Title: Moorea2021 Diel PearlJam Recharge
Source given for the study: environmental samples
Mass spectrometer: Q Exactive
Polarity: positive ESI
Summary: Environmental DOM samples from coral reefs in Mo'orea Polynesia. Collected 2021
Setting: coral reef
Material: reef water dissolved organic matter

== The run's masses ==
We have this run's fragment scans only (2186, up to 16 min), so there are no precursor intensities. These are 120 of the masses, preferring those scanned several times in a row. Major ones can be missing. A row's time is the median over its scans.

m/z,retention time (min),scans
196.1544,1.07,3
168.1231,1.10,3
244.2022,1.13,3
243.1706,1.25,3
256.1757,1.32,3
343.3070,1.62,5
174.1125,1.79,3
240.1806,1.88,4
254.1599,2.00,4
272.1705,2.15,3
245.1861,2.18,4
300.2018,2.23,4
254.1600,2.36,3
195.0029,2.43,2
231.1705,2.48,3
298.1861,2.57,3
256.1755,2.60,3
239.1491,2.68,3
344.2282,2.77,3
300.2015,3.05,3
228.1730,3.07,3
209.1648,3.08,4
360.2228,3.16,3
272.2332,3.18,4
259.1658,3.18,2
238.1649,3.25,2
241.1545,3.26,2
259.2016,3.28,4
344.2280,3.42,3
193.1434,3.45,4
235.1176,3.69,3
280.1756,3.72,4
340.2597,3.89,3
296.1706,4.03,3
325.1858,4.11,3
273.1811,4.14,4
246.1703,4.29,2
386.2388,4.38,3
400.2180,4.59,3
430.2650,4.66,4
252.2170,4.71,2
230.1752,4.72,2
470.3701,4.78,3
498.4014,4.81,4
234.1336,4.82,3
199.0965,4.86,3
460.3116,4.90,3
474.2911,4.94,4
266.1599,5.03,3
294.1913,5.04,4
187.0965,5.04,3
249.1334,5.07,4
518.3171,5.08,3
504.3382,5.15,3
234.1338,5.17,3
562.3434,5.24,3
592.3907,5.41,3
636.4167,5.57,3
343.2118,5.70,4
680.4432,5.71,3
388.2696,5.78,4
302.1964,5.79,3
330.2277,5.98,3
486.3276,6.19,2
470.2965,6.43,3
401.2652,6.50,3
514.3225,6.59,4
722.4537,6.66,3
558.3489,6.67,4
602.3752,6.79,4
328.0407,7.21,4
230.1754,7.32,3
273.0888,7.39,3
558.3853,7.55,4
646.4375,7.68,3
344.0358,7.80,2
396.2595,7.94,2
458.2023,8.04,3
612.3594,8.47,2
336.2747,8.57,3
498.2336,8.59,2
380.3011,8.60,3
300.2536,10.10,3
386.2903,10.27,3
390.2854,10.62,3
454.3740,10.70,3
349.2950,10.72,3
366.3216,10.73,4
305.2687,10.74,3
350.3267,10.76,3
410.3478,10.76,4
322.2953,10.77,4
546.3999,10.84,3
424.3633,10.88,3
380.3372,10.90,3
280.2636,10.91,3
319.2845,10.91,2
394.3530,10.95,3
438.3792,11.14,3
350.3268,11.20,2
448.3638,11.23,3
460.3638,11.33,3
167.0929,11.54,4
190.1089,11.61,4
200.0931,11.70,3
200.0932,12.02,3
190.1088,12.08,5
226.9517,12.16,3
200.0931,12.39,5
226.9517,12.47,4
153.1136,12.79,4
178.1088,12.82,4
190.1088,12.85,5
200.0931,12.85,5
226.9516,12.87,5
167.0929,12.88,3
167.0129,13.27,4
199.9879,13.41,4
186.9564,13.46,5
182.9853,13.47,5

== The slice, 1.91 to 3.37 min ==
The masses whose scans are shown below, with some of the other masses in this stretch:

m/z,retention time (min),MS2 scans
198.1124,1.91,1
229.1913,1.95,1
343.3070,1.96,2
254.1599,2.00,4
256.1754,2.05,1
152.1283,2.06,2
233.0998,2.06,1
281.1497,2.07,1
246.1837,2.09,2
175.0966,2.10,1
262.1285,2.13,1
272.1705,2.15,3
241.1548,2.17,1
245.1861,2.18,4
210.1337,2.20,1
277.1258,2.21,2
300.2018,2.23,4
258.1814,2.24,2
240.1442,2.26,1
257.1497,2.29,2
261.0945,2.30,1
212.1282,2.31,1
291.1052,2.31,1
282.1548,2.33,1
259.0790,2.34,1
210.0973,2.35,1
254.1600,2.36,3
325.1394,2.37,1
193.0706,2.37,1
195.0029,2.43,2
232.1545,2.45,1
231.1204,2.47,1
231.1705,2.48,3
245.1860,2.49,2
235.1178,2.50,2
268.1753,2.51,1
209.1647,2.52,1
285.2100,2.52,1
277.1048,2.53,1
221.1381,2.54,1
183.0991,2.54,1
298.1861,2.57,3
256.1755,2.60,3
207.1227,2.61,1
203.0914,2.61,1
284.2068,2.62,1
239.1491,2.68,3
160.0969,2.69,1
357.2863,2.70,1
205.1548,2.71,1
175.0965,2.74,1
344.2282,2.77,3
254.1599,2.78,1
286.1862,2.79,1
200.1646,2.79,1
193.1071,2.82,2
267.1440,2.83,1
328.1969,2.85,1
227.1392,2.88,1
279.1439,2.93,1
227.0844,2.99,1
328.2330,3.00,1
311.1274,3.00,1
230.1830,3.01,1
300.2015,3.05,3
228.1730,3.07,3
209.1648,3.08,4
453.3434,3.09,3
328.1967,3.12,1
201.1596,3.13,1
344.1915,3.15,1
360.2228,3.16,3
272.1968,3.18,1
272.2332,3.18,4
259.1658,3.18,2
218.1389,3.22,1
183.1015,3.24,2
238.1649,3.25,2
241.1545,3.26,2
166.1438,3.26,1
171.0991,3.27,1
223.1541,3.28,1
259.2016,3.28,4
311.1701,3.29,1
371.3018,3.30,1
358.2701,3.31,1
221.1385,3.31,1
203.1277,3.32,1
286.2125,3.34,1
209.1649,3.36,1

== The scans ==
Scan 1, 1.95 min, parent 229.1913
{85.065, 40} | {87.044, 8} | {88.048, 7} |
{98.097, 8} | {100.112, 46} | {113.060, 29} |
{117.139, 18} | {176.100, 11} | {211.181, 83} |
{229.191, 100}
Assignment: C12H25N2O2+; most likely C12H24N2O2 as [M+H]+. No structure assigned. (p = 0.95).
Fragment ions:
- 229.191: C12H25N2O2+ (precursor)
- 211.181: C12H23N2O+ loss of H2O
- 117.139: C6H17N2+
- 113.060: C6H9O2+
- 100.112: C6H14N+
- 98.097: C6H12N+
- 87.044: C4H7O2+
- 85.065: C5H9O+
Candidates for C12H24N2O2 [M+H]+, with the chance of each:
- CC(=O)CCCC(=O)NCCCCCCN (in silico), p=17%
- something else, p=83%

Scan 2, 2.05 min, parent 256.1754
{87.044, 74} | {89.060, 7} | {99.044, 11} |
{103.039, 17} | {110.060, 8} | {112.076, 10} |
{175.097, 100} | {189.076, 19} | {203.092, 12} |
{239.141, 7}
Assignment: C10H26NO6+; most likely C10H22O6 as [M+NH4]+. No structure assigned. (p = 0.91).
Fragment ions:
- 175.097: C8H15O4+
- 103.039: C4H7O3+
- 99.044: C5H7O2+
- 89.060: C4H9O2+
- 87.044: C4H7O2+

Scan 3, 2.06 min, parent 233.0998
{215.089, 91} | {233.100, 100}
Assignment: Ion formula C8H18NaO6+; adduct and structure open. (p = 0.90).
Fragment ions:
- 233.100: C8H18NaO6+ (precursor)
- 215.089: C8H16NaO5+ loss of H2O

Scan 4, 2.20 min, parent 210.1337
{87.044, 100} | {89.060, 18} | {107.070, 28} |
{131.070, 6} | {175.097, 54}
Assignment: Ion formula C8H20NO5+; adduct and structure open. (p = 1.00).
Fragment ions:
- 175.097: C8H15O4+ loss of H2O + NH3
- 131.070: C6H11O3+
- 107.070: C4H11O3+
- 89.060: C4H9O2+
- 87.044: C4H7O2+

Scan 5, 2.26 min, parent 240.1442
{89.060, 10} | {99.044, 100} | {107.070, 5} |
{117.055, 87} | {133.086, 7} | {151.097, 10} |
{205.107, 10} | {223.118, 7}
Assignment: Ion formula C9H22NO6+; adduct and structure open. (p = 1.00).
Fragment ions:
- 223.118: C9H19O6+ loss of NH3
- 205.107: C9H17O5+ loss of H2O + NH3
- 151.097: C6H15O4+ loss of C3H7NO2
- 133.086: C6H13O3+
- 117.055: C5H9O3+
- 107.070: C4H11O3+
- 99.044: C5H7O2+
- 89.060: C4H9O2+

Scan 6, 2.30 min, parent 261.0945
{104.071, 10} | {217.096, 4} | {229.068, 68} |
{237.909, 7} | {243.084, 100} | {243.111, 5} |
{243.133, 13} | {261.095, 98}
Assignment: Ion formula probably C9H18NaO7+. Another ion of the same compound would help confirm this. (p = 0.69).
Fragment ions:
- 261.095: C9H18NaO7+ (precursor)
- 243.084: C9H16NaO6+ loss of H2O
- 229.068: C8H14NaO6+ loss of CH4O

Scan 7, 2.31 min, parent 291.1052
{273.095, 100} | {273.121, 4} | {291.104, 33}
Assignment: Ion formula probably C10H20NaO8+. (p = 0.64).
Fragment ions:
- 291.104: C10H20NaO8+ (precursor)
- 273.095: C10H18NaO7+ loss of H2O

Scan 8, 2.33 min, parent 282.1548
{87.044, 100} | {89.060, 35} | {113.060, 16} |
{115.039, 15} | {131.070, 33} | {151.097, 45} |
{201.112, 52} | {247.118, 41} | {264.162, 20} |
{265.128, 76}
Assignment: C11H24NO7+; most likely C11H20O7 as [M+NH4]+. No structure assigned. (p = 0.92).
Fragment ions:
- 265.128: C11H21O7+ loss of NH3
- 247.118: C11H19O6+ loss of H2O + NH3
- 201.112: C10H17O4+
- 151.097: C6H15O4+
- 131.070: C6H11O3+
- 115.039: C5H7O3+
- 113.060: C6H9O2+
- 89.060: C4H9O2+
- 87.044: C4H7O2+
Candidates for C11H20O7 [M+NH4]+, with the chance of each:
- 5-[2-[2-(2-hydroxyethoxy)ethoxy]ethoxy]-5-oxopentanoic acid, O=C(O)CCCC(=O)OCCOCCOCCO, p=42%
- something else, p=58%

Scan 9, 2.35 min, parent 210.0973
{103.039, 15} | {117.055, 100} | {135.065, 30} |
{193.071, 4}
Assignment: C7H16NO6+; most likely C7H12O6 as [M+NH4]+. No structure assigned. (p = 0.96).
Fragment ions:
- 193.071: C7H13O6+ loss of NH3
- 135.065: C5H11O4+ loss of C2H5NO2
- 117.055: C5H9O3+ loss of C2H7NO3
- 103.039: C4H7O3+

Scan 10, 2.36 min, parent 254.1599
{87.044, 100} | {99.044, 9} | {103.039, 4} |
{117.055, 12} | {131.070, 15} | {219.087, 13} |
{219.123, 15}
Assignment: C10H24NO6+; most likely C10H20O6 as [M+NH4]+. No structure assigned. (p = 0.98).
Fragment ions:
- 219.123: C10H19O5+ loss of H2O + NH3
- 131.070: C6H11O3+
- 117.055: C5H9O3+
- 103.039: C4H7O3+
- 99.044: C5H7O2+
- 87.044: C4H7O2+
Candidates for C10H20O6 [M+NH4]+, with the chance of each:
- 1,4,7,10,13-pentaoxacyclopentadecan-2-ol, OC1COCCOCCOCCOCCO1, p=5%
- methyl 3-[2-[2-(2-hydroxyethoxy)ethoxy]ethoxy]propanoate, COC(=O)CCOCCOCCOCCO, p=3%
- 2-[2-[2-(2-hydroxyethoxy)ethoxy]ethoxy]ethyl acetate, CC(=O)OCCOCCOCCOCCO (in silico), p=3%
- something else, p=89%

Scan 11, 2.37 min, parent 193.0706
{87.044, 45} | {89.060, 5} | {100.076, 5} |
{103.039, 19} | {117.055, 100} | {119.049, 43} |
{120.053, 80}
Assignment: Comes out with scan 9, and the two masses fit one molecule, C7H12O6, as [M+NH4]+ there and [M+H]+ here. That would make the ion C7H13O6+.
Fragment ions:
- 117.055: C5H9O3+ loss of C2H4O3
- 103.039: C4H7O3+ loss of C3H6O3
- 89.060: C4H9O2+
- 87.044: C4H7O2+

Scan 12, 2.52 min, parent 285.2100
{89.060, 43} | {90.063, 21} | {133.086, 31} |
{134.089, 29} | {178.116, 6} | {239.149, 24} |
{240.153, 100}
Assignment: Ion formula C12H30NO6+; adduct and structure open. What was isolated is the M+1 isotope of that ion.

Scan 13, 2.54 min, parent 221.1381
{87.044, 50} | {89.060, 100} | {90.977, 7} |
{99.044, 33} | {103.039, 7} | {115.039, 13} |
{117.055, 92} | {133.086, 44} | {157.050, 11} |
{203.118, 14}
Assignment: Formula candidates: C10H21O5+ 0.53. Top candidate: [M+H]+ of C10H20O5. Under C10H21O5+: assigned ions: 133.086 C6H13O3+, 117.055 C5H9O3+, 115.039 C5H7O3+, 103.039 C4H7O3+, 99.044 C5H7O2+, 89.060 C4H9O2+, 87.044 C4H7O2+. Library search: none.

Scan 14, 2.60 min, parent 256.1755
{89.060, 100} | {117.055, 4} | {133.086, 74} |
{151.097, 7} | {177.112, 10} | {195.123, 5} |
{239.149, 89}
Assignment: C10H22O6, seen as [M+NH4]+; assigned to pentaethylene glycol, OCCOCCOCCOCCOCCO. (p = 0.91).
Fragment ions:
- 239.149: C10H23O6+ loss of NH3
- 195.123: C8H19O5+ (piece *OCCOCCOCCOCCO)
- 177.112: C8H17O4+ (piece *CCOCCOCCOCCO)
- 151.097: C6H15O4+ (piece *OCCOCCOCCO)
- 133.086: C6H13O3+ (piece *CCOCCOCCO)
- 117.055: C5H9O3+
- 89.060: C4H9O2+ (piece *CCOCCO)
Candidates for C10H22O6 [M+NH4]+, with the chance of each:
- pentaethylene glycol, OCCOCCOCCOCCOCCO, p=91%
- something else, p=9%

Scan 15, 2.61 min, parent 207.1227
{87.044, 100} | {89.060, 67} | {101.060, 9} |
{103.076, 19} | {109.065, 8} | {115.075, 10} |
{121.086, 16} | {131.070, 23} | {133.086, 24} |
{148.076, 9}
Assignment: Ion formula C9H19O5+; adduct and structure open. (p = 1.00).
Fragment ions:
- 133.086: C6H13O3+ loss of C3H6O2
- 131.070: C6H11O3+ loss of C3H8O2
- 121.086: C5H13O3+ loss of C4H6O2
- 115.075: C6H11O2+ loss of C3H8O3
- 109.065: C7H9O+
- 103.076: C5H11O2+
- 101.060: C5H9O2+
- 89.060: C4H9O2+
- 87.044: C4H7O2+

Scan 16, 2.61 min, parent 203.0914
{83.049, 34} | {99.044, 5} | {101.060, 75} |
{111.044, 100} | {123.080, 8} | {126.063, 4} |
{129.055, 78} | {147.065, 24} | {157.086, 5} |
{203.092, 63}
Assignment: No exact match. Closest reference: adipic acid, O=C(O)CCCCC(=O)O ([M+H]+ 147.0652), shifted by +56.0262 (+C3H4O). Formula C9H14O5, [M+H]+. The link is tentative.
Fragment ions:
- 203.092: C9H15O5+ (precursor)
- 157.086: C8H13O3+ loss of CH2O2
- 147.065: C6H11O4+ loss of C3H4O
- 129.055: C6H9O3+ loss of C3H6O2
- 111.044: C6H7O2+ loss of C3H8O3
- 101.060: C5H9O2+
- 83.049: C5H7O+

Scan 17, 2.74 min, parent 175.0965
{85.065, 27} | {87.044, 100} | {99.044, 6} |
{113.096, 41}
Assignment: Ion formula C8H15O4+; adduct and structure open. (p = 1.00).
Fragment ions:
- 113.096: C7H13O+ loss of CH2O3
- 99.044: C5H7O2+ loss of C3H8O2
- 87.044: C4H7O2+ loss of C4H8O2
- 85.065: C5H9O+ loss of C3H6O3

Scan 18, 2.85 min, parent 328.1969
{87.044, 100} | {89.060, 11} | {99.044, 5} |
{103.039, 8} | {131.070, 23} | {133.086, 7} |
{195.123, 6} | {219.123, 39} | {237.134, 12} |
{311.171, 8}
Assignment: C13H30NO8+; most likely C13H26O8 as [M+NH4]+. No structure assigned. (p = 0.99).
Fragment ions:
- 311.171: C13H27O8+ loss of NH3
- 237.134: C10H21O6+ loss of C3H9NO2
- 219.123: C10H19O5+
- 195.123: C8H19O5+
- 133.086: C6H13O3+
- 131.070: C6H11O3+
- 103.039: C4H7O3+
- 99.044: C5H7O2+
- 89.060: C4H9O2+
- 87.044: C4H7O2+

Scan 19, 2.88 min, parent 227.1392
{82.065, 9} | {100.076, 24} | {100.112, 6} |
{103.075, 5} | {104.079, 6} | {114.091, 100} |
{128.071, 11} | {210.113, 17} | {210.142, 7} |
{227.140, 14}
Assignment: C11H19N2O3+; most likely C11H18N2O3 as [M+H]+. No structure assigned. (p = 0.71).
Fragment ions:
- 227.140: C11H19N2O3+ (precursor)
- 210.113: C11H16NO3+ loss of NH3
- 128.071: C6H10NO2+ loss of C5H9NO
- 114.091: C6H12NO+
- 103.075: C5H11O2+
- 100.112: C6H14N+
- 100.076: C5H10NO+
- 82.065: C5H8N+

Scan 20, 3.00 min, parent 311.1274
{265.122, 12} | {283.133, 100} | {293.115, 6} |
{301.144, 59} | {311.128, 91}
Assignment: Ion formula C19H19O4+; adduct and structure open. (p = 0.98).
Fragment ions:
- 311.128: C19H19O4+ (precursor)
- 283.133: C18H19O3+ loss of CO
- 265.122: C18H17O2+ loss of CH2O2

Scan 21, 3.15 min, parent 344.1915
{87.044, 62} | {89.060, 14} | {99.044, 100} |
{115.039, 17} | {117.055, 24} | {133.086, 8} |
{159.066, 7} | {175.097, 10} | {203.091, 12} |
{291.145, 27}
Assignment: Level 4: C13H30NO9+.
Fragment ions:
- 291.145: C13H23O7+ loss of 2 H2O + NH3
- 175.097: C8H15O4+
- 159.066: C7H11O4+
- 133.086: C6H13O3+
- 117.055: C5H9O3+
- 115.039: C5H7O3+
- 99.044: C5H7O2+
- 89.060: C4H9O2+
- 87.044: C4H7O2+

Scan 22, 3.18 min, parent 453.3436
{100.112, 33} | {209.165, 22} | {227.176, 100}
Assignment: Ion formula C24H45N4O4+; adduct and structure open. (p = 0.91).
Fragment ions:
- 227.176: C12H23N2O2+
- 209.165: C12H21N2O+
- 100.112: C6H14N+

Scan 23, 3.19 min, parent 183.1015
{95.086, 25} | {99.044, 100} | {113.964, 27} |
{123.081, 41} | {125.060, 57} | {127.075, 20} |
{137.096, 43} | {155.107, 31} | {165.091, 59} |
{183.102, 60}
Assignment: Ion formula C10H15O3+; adduct and structure open. (p = 1.00).
Fragment ions:
- 183.102: C10H15O3+ (precursor)
- 165.091: C10H13O2+ loss of H2O
- 155.107: C9H15O2+ loss of CO
- 137.096: C9H13O+ loss of CH2O2
- 127.075: C7H11O2+ loss of C3H4O
- 125.060: C7H9O2+ loss of C3H6O
- 123.081: C8H11O+ loss of C2H4O2
- 99.044: C5H7O2+ loss of C5H8O
- 95.086: C7H11+ loss of C3H4O3

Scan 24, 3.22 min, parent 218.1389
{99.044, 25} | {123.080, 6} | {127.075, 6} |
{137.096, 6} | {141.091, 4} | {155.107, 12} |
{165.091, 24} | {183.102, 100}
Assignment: Ion formula C10H20NO4+; adduct and structure open. (p = 1.00).
Fragment ions:
- 183.102: C10H15O3+ loss of H2O + NH3
- 165.091: C10H13O2+ loss of 2 H2O + NH3
- 155.107: C9H15O2+ loss of CH5NO2
- 141.091: C8H13O2+ loss of C2H7NO2
- 137.096: C9H13O+
- 127.075: C7H11O2+ loss of C3H9NO2
- 123.080: C8H11O+
- 99.044: C5H7O2+

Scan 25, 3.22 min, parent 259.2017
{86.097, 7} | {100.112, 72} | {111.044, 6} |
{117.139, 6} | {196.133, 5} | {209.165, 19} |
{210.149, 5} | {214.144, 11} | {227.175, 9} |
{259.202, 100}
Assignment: C13H27N2O3+; most likely C13H26N2O3 as [M+H]+. No structure assigned. (p = 0.99).
Fragment ions:
- 259.202: C13H27N2O3+ (precursor)
- 227.175: C12H23N2O2+ loss of CH4O
- 214.144: C11H20NO3+ loss of C2H7N
- 210.149: C12H20NO2+
- 209.165: C12H21N2O+
- 196.133: C11H18NO2+
- 117.139: C6H17N2+
- 111.044: C6H7O2+
- 100.112: C6H14N+
- 86.097: C5H12N+
Candidates for C13H26N2O3 [M+H]+, with the chance of each:
- 7-(6-aminohexylamino)-7-oxoheptanoic acid, NCCCCCCNC(=O)CCCCCC(=O)O, p=47%
- methyl 6-(6-aminohexylamino)-6-oxohexanoate, COC(=O)CCCCC(=O)NCCCCCCN, p=10%
- something else, p=43%

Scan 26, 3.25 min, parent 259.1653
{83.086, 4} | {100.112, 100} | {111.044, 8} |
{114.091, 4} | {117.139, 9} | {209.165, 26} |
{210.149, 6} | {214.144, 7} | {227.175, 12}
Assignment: Ion formula C12H23N2O4+; adduct and structure open. (p = 0.99).
Fragment ions:
- 214.144: C11H20NO3+ loss of CH3NO
- 117.139: C6H17N2+
- 114.091: C6H12NO+
- 111.044: C6H7O2+
- 100.112: C6H14N+
- 83.086: C6H11+

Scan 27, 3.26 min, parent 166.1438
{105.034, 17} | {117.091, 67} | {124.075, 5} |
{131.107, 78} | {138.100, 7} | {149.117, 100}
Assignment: C7H20NO3+; most likely C7H16O3 as [M+NH4]+. No structure assigned. (p = 0.94).
Fragment ions:
- 149.117: C7H17O3+ loss of NH3
- 131.107: C7H15O2+ loss of H2O + NH3
- 117.091: C6H13O2+

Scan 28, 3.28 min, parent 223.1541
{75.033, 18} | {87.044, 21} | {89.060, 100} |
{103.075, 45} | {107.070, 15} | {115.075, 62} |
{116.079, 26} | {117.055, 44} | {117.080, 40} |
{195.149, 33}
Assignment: C10H23O5+; most likely C10H22O5 as [M+H]+. No structure assigned. (p = 0.99).
Fragment ions:
- 117.055: C5H9O3+
- 115.075: C6H11O2+
- 107.070: C4H11O3+
- 103.075: C5H11O2+
- 89.060: C4H9O2+
- 87.044: C4H7O2+

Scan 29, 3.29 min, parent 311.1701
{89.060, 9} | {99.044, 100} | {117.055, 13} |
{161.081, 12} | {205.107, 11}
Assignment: C13H27O8+; most likely C13H26O8 as [M+H]+. No structure assigned. (p = 0.88).
Fragment ions:
- 205.107: C9H17O5+
- 161.081: C7H13O4+
- 117.055: C5H9O3+
- 99.044: C5H7O2+
- 89.060: C4H9O2+
Candidates for C13H26O8 [M+H]+, with the chance of each:
- O=C(O)CCOCCOCCOCCOCCOCCO, p=18%
- O=C(CCOCCOCCOCCOCCO)OCCO (in silico), p=8%
- O=C(CCOCCOCCOCCO)OCCOCCO (in silico), p=3%
- something else, p=71%

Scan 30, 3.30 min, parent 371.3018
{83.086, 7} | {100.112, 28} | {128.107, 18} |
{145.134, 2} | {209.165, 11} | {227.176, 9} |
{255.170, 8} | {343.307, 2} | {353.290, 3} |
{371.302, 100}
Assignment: C19H39N4O3+; most likely C19H38N4O3 as [M+H]+. No structure assigned. (p = 0.95).
Fragment ions:
- 371.302: C19H39N4O3+ (precursor)
- 353.290: C19H37N4O2+ loss of H2O
- 343.307: C18H39N4O2+ loss of CO
- 255.170: C13H23N2O3+
- 227.176: C12H23N2O2+
- 209.165: C12H21N2O+
- 145.134: C7H17N2O+
- 128.107: C7H14NO+
- 100.112: C6H14N+
- 83.086: C6H11+
Candidates for C19H38N4O3 [M+H]+, with the chance of each:
- NCCCCCCNC(=O)CCCCC(=O)NCCCCCCNC=O (in silico), p=17%
- something else, p=83%

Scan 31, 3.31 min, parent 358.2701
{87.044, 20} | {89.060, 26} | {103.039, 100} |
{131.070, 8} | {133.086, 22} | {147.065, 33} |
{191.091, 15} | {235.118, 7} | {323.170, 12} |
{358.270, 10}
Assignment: C18H36N3O4+; most likely C18H35N3O4 as [M+H]+. No structure assigned. (p = 0.96).
Fragment ions:
- 358.270: C18H36N3O4+ (precursor)
- 147.065: C6H11O4+
- 131.070: C6H11O3+
- 103.039: C4H7O3+
- 87.044: C4H7O2+
Candidates for C18H35N3O4 [M+H]+, with the chance of each:
- 6-[6-(6-aminohexanoylamino)hexanoylamino]hexanoic acid, NCCCCCC(=O)NCCCCCC(=O)NCCCCCC(=O)O, p=50%
- something else, p=50%

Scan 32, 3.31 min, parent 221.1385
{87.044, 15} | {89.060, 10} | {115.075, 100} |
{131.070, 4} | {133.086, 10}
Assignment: C10H21O5+; most likely C10H20O5 as [M+H]+. No structure assigned. (p = 0.92). Likely class: Organooxygen compounds.
Fragment ions:
- 133.086: C6H13O3+ loss of C4H8O2
- 131.070: C6H11O3+ loss of C4H10O2
- 115.075: C6H11O2+
- 89.060: C4H9O2+
- 87.044: C4H7O2+
Candidates for C10H20O5 [M+H]+, with the chance of each:
- 4-[2-[2-(2-hydroxyethoxy)ethoxy]ethoxy]butan-2-one, CC(=O)CCOCCOCCOCCO, p=46%
- 2-[2-[2-(2-ethenoxyethoxy)ethoxy]ethoxy]ethanol, C=COCCOCCOCCOCCO, p=9%
- something else, p=45%

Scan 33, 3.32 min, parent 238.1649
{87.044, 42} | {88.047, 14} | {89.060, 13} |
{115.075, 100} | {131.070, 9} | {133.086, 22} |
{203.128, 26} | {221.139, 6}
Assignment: Comes out with scan 32, and the two masses fit one molecule, C10H20O5, as [M+H]+ there and [M+NH4]+ here. So this ion is probably C10H24NO5+.
Fragment ions:
- 221.139: C10H21O5+ loss of NH3
- 203.128: C10H19O4+ loss of H2O + NH3
- 133.086: C6H13O3+
- 115.075: C6H11O2+
- 89.060: C4H9O2+
- 87.044: C4H7O2+
Candidates for C10H20O5 [M+NH4]+, with the chance of each:
- 4-[2-[2-(2-hydroxyethoxy)ethoxy]ethoxy]butan-2-one, CC(=O)CCOCCOCCOCCO, p=41%
- 2-[2-[2-(2-ethenoxyethoxy)ethoxy]ethoxy]ethanol, C=COCCOCCOCCOCCO, p=13%
- something else, p=46%

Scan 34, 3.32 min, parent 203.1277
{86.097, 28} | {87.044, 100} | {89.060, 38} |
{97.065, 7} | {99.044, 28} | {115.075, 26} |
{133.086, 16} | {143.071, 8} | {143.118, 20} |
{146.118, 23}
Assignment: Appears at about the same time as scan 32, and the two masses fit one molecule, C10H20O5, as [M+H]+ there and [M+H-H2O]+ here. From this scan alone: Low-mass fragments fit 146.118 C7H16NO2+, 143.118 C7H15N2O+, 143.071 C7H11O3+, 133.086 C6H13O3+, 115.075 C6H11O2+, 99.044 C5H7O2+, 97.065 C6H9O+, 89.060 C4H9O2+, 87.044 C4H7O2+, 86.097 C5H12N+. Commonly read as 133.086 (polyethylene glycol unit), 89.060 (polyethylene glycol unit), 86.097 (leucine or isoleucine immonium), though other structures fit. Formula: undetermined. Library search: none.

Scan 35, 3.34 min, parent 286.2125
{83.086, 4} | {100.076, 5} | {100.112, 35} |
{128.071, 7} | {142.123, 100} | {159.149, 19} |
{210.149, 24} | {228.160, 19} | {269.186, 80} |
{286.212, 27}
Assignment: C14H28N3O3+; most likely C14H27N3O3 as [M+H]+. No structure assigned. (p = 0.84).
Fragment ions:
- 286.212: C14H28N3O3+ (precursor)
- 269.186: C14H25N2O3+ loss of NH3
- 228.160: C12H22NO3+ loss of C2H6N2
- 210.149: C12H20NO2+ loss of C2H8N2O
- 159.149: C8H19N2O+
- 142.123: C8H16NO+
- 128.071: C6H10NO2+
- 100.112: C6H14N+
- 100.076: C5H10NO+
- 83.086: C6H11+
Candidates for C14H27N3O3 [M+H]+, with the chance of each:
- CC(=O)NCCCCCCNC(=O)CCCCC(N)=O (in silico), p=19%
- something else, p=81%

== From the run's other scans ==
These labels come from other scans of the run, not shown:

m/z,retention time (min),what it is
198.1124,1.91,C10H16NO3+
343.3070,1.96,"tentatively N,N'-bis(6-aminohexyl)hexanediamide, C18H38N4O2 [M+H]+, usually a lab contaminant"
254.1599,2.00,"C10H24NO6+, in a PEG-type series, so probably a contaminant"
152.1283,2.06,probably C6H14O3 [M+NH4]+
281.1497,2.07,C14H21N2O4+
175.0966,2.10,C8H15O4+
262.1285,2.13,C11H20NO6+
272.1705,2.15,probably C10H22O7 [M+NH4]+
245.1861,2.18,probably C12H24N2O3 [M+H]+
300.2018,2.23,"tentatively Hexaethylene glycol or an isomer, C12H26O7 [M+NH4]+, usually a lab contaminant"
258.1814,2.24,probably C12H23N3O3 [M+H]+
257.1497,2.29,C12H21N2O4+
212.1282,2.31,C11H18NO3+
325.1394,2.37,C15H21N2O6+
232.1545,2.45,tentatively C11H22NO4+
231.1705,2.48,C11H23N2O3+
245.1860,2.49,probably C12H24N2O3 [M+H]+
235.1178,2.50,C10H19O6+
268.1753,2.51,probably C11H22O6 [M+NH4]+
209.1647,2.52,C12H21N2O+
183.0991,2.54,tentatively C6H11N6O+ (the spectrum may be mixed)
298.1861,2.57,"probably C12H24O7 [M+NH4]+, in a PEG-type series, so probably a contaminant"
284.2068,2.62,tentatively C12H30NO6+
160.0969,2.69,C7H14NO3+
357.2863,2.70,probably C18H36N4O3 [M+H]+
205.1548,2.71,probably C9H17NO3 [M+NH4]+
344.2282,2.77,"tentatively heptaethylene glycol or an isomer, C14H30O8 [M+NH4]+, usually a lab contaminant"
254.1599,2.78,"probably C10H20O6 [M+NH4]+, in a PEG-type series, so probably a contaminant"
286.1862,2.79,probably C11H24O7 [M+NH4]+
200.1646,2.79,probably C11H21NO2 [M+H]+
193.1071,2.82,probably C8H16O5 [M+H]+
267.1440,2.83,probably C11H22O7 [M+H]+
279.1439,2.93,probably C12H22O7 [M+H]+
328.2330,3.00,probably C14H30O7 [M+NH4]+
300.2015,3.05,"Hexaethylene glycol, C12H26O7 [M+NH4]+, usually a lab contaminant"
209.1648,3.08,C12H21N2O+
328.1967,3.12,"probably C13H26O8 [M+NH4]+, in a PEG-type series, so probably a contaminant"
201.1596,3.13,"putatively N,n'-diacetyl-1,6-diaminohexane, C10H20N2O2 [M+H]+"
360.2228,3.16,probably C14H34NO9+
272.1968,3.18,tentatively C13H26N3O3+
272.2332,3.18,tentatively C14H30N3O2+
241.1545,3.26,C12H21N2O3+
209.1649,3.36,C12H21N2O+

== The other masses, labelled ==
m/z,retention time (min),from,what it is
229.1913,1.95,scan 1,probably C12H24N2O2 [M+H]+
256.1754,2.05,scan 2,"probably C10H22O6 [M+NH4]+, in a PEG-type series, so probably a contaminant"
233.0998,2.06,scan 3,C8H18NaO6+
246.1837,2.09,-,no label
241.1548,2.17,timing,probably [M+H-NH3]+ of the molecule that gives 258.1814 (C12H23N3O3)
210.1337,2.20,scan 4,"C8H20NO5+, in a PEG-type series, so probably a contaminant"
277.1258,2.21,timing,probably [M+Na]+ of the molecule that gives 272.1705 (C10H22O7)
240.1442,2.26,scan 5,C9H22NO6+
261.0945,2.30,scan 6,tentatively C9H18NaO7+
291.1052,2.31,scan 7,tentatively C10H20NaO8+
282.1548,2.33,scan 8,probably C11H20O7 [M+NH4]+
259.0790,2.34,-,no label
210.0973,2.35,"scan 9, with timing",probably [M+NH4]+ of the molecule that gives 193.0706 (C7H12O6)
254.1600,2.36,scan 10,"probably C10H20O6 [M+NH4]+, in a PEG-type series, so probably a contaminant"
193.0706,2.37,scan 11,probably C7H12O6 [M+H]+
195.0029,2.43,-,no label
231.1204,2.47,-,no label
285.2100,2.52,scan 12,perhaps an isotope peak of C12H30NO6+
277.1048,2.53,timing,"probably [M+K]+ of the molecule that gives 256.1755 (pentaethylene glycol), usually a lab contaminant"
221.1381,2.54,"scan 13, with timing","probably [M+H-H2O]+ of the molecule that gives 256.1755 (pentaethylene glycol), usually a lab contaminant"
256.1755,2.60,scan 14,"pentaethylene glycol, C10H22O6 [M+NH4]+, usually a lab contaminant"
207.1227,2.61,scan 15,C9H19O5+
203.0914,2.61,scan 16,probably C9H14O5 [M+H]+
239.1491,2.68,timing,"probably [M+H]+ of the molecule that gives 256.1755 (pentaethylene glycol), usually a lab contaminant"
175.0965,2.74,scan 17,C8H15O4+
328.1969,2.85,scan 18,"probably C13H26O8 [M+NH4]+, in a PEG-type series, so probably a contaminant"
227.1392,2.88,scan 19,probably C11H18N2O3 [M+H]+
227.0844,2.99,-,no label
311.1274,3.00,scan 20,C19H19O4+
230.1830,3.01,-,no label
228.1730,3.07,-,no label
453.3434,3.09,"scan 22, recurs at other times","C24H45N4O4+ (perhaps background, or a peak's tail)"
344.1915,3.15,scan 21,C13H30NO9+
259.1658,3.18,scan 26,C12H23N2O4+
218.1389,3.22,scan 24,C10H20NO4+
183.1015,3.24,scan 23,C10H15O3+
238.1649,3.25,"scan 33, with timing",probably [M+NH4]+ of the molecule that gives 221.1385 (C10H20O5)
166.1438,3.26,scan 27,probably C7H16O3 [M+NH4]+
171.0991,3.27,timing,probably [M+Na]+ of the molecule that gives 166.1438 (C7H16O3)
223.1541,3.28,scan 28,"probably C10H22O5 [M+H]+, in a PEG-type series, so probably a contaminant"
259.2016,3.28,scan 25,probably C13H26N2O3 [M+H]+
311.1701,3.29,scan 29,probably C13H26O8 [M+H]+
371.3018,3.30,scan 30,probably C19H38N4O3 [M+H]+
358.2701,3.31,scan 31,probably C18H35N3O4 [M+H]+
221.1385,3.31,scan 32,probably C10H20O5 [M+H]+
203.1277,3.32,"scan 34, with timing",probably [M+H-H2O]+ of the molecule that gives 221.1385 (C10H20O5)
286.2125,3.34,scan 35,probably C14H27N3O3 [M+H]+

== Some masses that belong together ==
- At 2.15 min, 2 masses probably come from one molecule, C10H22O7: 272.1705 [M+NH4]+ and 277.1258 [M+Na]+.
- At 2.24 min, 2 masses probably come from one molecule, C12H23N3O3: 258.1814 [M+H]+ and 241.1548 [M+H-NH3]+.
- At 2.37 min, 2 masses probably come from one molecule, C7H12O6: 193.0706 [M+H]+ and 210.0973 [M+NH4]+.
- At 2.60 min, 4 masses probably come from one molecule, pentaethylene glycol (C10H22O6), usually a lab contaminant: 256.1755 [M+NH4]+, 239.1491 [M+H]+, 277.1048 [M+K]+ and 221.1381 [M+H-H2O]+.
- At 3.26 min, 2 masses probably come from one molecule, C7H16O3: 166.1438 [M+NH4]+ and 171.0991 [M+Na]+.
- At 3.31 min, 3 masses probably come from one molecule, C10H20O5: 221.1385 [M+H]+, 238.1649 [M+NH4]+ and 203.1277 [M+H-H2O]+.